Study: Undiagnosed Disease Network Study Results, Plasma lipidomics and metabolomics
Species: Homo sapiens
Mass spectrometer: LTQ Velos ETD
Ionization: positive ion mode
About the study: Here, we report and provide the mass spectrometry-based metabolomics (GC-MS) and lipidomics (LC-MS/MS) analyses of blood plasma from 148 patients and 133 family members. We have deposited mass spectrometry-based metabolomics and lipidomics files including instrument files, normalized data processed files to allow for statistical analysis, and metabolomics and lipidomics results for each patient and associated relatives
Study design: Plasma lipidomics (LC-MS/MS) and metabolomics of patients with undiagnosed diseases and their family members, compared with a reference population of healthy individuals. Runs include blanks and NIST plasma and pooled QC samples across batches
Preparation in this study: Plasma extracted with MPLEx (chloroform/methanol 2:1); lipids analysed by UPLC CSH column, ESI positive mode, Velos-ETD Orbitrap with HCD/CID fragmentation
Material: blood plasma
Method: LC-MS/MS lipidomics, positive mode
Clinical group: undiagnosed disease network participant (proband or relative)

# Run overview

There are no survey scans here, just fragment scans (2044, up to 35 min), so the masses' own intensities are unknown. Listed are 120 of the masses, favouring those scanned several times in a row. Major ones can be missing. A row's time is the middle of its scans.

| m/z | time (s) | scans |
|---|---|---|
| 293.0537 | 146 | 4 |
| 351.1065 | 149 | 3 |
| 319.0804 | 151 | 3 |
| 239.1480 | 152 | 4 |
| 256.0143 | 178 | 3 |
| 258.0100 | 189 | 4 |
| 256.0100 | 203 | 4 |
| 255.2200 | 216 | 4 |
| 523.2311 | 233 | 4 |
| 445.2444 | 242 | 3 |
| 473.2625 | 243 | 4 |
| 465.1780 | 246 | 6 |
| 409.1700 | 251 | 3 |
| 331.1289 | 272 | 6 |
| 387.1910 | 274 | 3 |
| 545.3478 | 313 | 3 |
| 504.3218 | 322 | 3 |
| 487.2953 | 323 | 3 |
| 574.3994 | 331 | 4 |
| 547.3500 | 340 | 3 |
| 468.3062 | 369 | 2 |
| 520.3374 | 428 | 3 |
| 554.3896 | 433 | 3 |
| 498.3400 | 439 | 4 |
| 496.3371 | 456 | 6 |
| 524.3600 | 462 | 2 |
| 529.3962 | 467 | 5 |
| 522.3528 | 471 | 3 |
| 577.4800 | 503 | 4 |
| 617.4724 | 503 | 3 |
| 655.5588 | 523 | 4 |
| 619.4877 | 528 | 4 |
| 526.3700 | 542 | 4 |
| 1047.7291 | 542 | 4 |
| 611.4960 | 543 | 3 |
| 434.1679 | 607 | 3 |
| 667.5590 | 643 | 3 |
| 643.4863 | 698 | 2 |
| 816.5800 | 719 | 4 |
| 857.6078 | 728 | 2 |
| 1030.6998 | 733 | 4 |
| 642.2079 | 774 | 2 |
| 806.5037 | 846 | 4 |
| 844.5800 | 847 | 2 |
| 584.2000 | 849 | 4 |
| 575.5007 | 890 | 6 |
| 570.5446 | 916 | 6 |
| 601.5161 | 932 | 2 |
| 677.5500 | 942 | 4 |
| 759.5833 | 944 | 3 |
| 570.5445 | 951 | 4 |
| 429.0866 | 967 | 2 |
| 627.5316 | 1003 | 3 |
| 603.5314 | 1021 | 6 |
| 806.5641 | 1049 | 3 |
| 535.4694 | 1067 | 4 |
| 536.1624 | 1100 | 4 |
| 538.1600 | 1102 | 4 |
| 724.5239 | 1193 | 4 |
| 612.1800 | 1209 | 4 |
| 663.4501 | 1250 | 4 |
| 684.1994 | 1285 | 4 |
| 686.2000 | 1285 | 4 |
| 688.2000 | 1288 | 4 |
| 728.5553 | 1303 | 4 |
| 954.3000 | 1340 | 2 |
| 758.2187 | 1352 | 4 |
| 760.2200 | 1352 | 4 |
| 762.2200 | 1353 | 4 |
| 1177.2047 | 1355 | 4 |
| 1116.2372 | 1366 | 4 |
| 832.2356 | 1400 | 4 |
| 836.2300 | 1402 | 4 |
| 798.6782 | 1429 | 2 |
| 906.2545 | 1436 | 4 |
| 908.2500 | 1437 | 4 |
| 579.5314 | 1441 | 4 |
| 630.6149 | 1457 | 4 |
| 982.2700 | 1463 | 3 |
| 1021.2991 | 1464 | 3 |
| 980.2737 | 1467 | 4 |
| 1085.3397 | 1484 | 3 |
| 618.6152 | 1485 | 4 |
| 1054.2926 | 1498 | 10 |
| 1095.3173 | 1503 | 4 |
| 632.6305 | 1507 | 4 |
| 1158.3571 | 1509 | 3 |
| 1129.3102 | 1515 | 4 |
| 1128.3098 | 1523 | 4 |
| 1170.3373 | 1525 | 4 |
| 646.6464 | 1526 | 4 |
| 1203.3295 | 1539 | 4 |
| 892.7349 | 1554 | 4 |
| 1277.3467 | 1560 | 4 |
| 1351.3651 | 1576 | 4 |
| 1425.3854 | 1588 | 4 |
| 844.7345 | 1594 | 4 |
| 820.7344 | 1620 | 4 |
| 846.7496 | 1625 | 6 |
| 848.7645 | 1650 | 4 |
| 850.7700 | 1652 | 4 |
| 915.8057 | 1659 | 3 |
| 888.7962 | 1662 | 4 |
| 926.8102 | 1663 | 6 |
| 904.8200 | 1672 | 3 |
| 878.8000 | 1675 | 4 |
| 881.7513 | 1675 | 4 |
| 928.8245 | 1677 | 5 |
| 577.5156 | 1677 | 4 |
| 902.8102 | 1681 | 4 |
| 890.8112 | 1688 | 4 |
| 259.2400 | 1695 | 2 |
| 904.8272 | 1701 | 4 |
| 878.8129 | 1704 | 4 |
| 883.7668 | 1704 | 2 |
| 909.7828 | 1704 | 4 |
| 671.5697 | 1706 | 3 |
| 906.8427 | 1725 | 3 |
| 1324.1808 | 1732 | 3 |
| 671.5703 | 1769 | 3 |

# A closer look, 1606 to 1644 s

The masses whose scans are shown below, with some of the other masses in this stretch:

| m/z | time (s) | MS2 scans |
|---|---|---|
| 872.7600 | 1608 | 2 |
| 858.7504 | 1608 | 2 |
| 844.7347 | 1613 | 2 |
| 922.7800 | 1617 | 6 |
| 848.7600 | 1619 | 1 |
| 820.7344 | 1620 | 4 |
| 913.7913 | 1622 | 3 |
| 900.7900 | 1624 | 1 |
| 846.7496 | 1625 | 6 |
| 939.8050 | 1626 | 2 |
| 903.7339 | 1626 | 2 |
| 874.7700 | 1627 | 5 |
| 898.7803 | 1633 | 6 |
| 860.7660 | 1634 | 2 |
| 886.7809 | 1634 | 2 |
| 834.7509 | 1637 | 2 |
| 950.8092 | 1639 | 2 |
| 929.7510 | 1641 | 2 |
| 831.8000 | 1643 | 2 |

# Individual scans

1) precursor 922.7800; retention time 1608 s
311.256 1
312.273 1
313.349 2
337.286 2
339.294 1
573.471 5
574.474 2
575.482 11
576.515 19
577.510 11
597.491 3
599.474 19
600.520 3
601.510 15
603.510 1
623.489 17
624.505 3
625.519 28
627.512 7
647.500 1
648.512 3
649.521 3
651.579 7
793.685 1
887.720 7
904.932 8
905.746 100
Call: The ion is C59H104NO6+.

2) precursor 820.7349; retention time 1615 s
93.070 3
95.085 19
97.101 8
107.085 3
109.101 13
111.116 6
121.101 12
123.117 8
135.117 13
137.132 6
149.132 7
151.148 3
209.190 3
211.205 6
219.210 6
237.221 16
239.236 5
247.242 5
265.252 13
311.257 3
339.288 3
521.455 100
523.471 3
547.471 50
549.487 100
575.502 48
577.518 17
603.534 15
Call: Lipid: TG 48:2 (C51H94O6, [M+NH4]+).
Fragment ions:
603.534 = C39H71O4+
577.518 = C37H69O4+
575.502 = C37H67O4+
549.487 = C35H65O4+
547.471 = C35H63O4+
521.455 = C33H61O4+
265.252 = C18H33O+
247.242 = C18H31+
239.236 = C16H31O+
237.221 = C16H29O+
219.210 = C16H27+
211.205 = C14H27O+
149.132 = C11H17+
137.132 = C10H17+
135.117 = C10H15+
123.117 = C9H15+
121.101 = C9H13+
111.116 = C8H15+
109.101 = C8H13+
97.101 = C7H13+
95.085 = C7H11+

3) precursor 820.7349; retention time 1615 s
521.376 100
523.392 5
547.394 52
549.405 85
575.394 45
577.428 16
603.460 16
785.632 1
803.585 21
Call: Best ion formula, uncertain: C51H98NO6+. Much of the strong signal is not assigned to this ion.

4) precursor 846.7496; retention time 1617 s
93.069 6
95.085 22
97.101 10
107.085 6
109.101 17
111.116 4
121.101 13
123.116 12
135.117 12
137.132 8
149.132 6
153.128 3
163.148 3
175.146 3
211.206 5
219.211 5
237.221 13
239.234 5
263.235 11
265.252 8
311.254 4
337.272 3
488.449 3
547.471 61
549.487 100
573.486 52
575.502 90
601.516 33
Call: triacylglycerol; TG 50:3; C53H96O6; [M+NH4]+.
Fragment ions:
601.516 = C39H69O4+
575.502 = C37H67O4+
573.486 = C37H65O4+
549.487 = C35H65O4+
547.471 = C35H63O4+
265.252 = C18H33O+
237.221 = C16H29O+
219.211 = C16H27+
211.206 = C14H27O+
149.132 = C11H17+
137.132 = C10H17+
135.117 = C10H15+
123.116 = C9H15+
121.101 = C9H13+
109.101 = C8H13+
107.085 = C8H11+
97.101 = C7H13+
95.085 = C7H11+
93.069 = C7H9+

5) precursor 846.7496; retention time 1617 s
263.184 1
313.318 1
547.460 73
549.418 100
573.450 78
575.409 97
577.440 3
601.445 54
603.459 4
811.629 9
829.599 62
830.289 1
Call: The ion is C53H100NO6+. Much of the strong signal is not assigned to this ion.

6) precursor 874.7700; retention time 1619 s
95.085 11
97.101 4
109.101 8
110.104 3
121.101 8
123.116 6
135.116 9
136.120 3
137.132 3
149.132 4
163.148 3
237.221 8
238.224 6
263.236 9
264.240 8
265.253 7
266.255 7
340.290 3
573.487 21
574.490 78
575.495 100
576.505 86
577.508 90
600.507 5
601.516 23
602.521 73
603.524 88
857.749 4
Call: The ion is C55H102NO6+. The selected precursor is its M+2 isotope peak.

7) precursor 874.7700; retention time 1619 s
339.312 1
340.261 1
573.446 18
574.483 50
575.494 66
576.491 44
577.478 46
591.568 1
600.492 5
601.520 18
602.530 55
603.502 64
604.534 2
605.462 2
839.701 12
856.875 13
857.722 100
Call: The ion is C55H102NO6+. The selected precursor is its M+2 isotope peak.

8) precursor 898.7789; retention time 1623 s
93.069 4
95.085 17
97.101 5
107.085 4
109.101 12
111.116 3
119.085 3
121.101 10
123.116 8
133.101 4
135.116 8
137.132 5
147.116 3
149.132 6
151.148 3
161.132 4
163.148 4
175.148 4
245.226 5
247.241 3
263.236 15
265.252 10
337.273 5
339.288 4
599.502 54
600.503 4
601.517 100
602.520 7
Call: Lipid: TG 54:5 (C57H100O6, [M+NH4]+).
Fragment ions:
601.517 = C39H69O4+
599.502 = C39H67O4+
337.273 = C21H37O3+
265.252 = C18H33O+
263.236 = C18H31O+
245.226 = C18H29+
175.148 = C13H19+
163.148 = C12H19+
149.132 = C11H17+
137.132 = C10H17+
135.116 = C10H15+
123.116 = C9H15+
121.101 = C9H13+
109.101 = C8H13+
97.101 = C7H13+
95.085 = C7H11+
93.069 = C7H9+

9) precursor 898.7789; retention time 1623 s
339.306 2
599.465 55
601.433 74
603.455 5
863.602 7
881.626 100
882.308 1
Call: The ion is C57H104NO6+. This scan alone may not settle the call.

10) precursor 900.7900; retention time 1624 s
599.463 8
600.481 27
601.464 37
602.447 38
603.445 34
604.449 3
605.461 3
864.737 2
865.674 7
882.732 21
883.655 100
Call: Best ion formula, uncertain: C57H104NO6+. The selected precursor is its M+2 isotope peak.

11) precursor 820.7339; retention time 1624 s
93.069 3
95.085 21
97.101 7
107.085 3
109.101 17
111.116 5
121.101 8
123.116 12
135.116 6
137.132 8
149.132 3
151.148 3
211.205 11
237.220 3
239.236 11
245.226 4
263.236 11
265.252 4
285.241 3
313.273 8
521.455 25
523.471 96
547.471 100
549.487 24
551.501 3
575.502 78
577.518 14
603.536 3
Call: [M+NH4]+ of TG 48:2, C51H94O6 (rule-based lipid annotation).
Fragment ions:
577.518 = C37H69O4+
575.502 = C37H67O4+
549.487 = C35H65O4+
547.471 = C35H63O4+
523.471 = C33H63O4+
521.455 = C33H61O4+
313.273 = C19H37O3+
263.236 = C18H31O+
239.236 = C16H31O+
211.205 = C14H27O+
137.132 = C10H17+
135.116 = C10H15+
123.116 = C9H15+
121.101 = C9H13+
111.116 = C8H15+
109.101 = C8H13+
97.101 = C7H13+
95.085 = C7H11+

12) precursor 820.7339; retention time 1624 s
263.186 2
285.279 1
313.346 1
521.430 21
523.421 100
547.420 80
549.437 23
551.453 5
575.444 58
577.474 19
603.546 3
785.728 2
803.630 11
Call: Best ion formula, uncertain: C51H98NO6+. Much of the strong signal is not assigned to this ion.

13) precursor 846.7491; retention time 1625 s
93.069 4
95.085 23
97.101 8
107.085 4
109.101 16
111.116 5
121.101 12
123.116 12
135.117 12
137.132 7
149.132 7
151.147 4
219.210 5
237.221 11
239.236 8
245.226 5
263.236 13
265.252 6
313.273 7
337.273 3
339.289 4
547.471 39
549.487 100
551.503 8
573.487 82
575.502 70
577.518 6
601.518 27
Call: Lipid: TG 50:3 (C53H96O6, [M+NH4]+). Only the total of carbons and double bonds is known.
Fragment ions:
601.518 = C39H69O4+
577.518 = C37H69O4+
575.502 = C37H67O4+
573.487 = C37H65O4+
551.503 = C35H67O4+
549.487 = C35H65O4+
547.471 = C35H63O4+
313.273 = C19H37O3+
265.252 = C18H33O+
263.236 = C18H31O+
245.226 = C18H29+
239.236 = C16H31O+
237.221 = C16H29O+
219.210 = C16H27+
149.132 = C11H17+
137.132 = C10H17+
135.117 = C10H15+
123.116 = C9H15+
121.101 = C9H13+
111.116 = C8H15+
109.101 = C8H13+
107.085 = C8H11+
97.101 = C7H13+
95.085 = C7H11+
93.069 = C7H9+

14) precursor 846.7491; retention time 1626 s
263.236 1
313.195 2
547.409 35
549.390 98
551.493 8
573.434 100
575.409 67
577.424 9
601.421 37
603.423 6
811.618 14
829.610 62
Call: Best ion formula, uncertain: C53H100NO6+. This scan alone may not settle the call. Much of the strong signal is not assigned to this ion.

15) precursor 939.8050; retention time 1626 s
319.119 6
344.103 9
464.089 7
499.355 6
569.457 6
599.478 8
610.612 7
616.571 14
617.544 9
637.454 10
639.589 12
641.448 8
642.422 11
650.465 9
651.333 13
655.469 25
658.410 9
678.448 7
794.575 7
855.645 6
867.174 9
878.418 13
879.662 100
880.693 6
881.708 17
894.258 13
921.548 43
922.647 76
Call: Best ion formula, uncertain: C59H107N2O6+. Another ion of the same compound would help confirm this.

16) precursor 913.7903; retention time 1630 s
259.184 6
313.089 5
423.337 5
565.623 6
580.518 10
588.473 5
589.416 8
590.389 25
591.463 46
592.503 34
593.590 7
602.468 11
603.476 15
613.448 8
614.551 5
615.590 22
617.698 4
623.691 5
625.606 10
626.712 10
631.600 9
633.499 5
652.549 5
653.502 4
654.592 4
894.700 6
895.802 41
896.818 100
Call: The ion is C57H105N2O6+. Another ion of the same compound would help confirm this.

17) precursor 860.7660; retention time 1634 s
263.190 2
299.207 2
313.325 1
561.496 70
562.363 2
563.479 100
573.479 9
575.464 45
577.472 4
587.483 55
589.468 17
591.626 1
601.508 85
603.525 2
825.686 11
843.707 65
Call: Best ion formula, uncertain: C54H102NO6+. Much of the strong signal is not assigned to this ion.

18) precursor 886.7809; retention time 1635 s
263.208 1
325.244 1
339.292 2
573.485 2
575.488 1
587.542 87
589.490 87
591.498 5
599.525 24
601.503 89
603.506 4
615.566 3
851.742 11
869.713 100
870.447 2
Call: The ion is C56H104NO6+. This scan alone may not settle the call.

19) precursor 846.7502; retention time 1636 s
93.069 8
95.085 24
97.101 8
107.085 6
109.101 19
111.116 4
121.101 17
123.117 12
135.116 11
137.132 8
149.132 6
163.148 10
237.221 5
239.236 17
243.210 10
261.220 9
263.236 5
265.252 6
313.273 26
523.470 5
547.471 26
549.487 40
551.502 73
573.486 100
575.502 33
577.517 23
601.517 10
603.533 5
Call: Level 3: TG 50:3 | C53H96O6 | [M+NH4]+.
Fragment ions:
603.533 = C39H71O4+
601.517 = C39H69O4+
577.517 = C37H69O4+
575.502 = C37H67O4+
573.486 = C37H65O4+
551.502 = C35H67O4+
549.487 = C35H65O4+
547.471 = C35H63O4+
523.470 = C33H63O4+
313.273 = C19H37O3+
265.252 = C18H33O+
263.236 = C18H31O+
261.220 = C18H29O+
243.210 = C18H27+
239.236 = C16H31O+
237.221 = C16H29O+
163.148 = C12H19+
149.132 = C11H17+
137.132 = C10H17+
135.116 = C10H15+
123.117 = C9H15+
121.101 = C9H13+
111.116 = C8H15+
109.101 = C8H13+
107.085 = C8H11+
97.101 = C7H13+
95.085 = C7H11+
93.069 = C7H9+

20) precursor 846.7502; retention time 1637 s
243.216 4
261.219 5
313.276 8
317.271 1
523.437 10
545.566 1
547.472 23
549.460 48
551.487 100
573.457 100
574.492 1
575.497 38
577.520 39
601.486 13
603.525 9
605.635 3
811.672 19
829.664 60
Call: The ion is C53H100NO6+. Much of the strong signal is not assigned to this ion.

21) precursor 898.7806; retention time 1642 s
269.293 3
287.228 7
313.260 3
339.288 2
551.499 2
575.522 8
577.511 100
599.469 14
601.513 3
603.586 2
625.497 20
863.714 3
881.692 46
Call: The ion is C57H104NO6+.

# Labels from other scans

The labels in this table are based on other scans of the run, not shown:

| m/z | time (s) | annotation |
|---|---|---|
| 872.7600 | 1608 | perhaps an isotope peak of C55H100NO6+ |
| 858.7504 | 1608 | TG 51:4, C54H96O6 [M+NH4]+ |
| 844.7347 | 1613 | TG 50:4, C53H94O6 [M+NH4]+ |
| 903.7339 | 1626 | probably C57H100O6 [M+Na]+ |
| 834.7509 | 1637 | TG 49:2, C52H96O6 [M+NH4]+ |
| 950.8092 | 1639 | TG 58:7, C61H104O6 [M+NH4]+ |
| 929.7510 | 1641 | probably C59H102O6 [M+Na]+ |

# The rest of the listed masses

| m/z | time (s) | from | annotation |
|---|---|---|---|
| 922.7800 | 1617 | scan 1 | probably C59H104NO6+ |
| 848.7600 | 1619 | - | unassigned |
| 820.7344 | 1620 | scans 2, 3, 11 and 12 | TG 48:2, C51H94O6 [M+NH4]+ |
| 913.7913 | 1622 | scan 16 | probably C57H105N2O6+ |
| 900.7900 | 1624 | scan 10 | perhaps an isotope peak of C57H104NO6+ |
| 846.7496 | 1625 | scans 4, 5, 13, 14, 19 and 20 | TG 50:3, C53H96O6 [M+NH4]+ |
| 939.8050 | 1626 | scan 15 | tentatively C59H107N2O6+ |
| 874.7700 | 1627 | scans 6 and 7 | perhaps an isotope peak of C55H102NO6+ |
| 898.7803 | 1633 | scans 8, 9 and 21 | TG 54:5, C57H100O6 [M+NH4]+ |
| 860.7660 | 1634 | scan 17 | tentatively C54H102NO6+ (the spectrum may be mixed) |
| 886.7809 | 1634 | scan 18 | probably C56H104NO6+ |
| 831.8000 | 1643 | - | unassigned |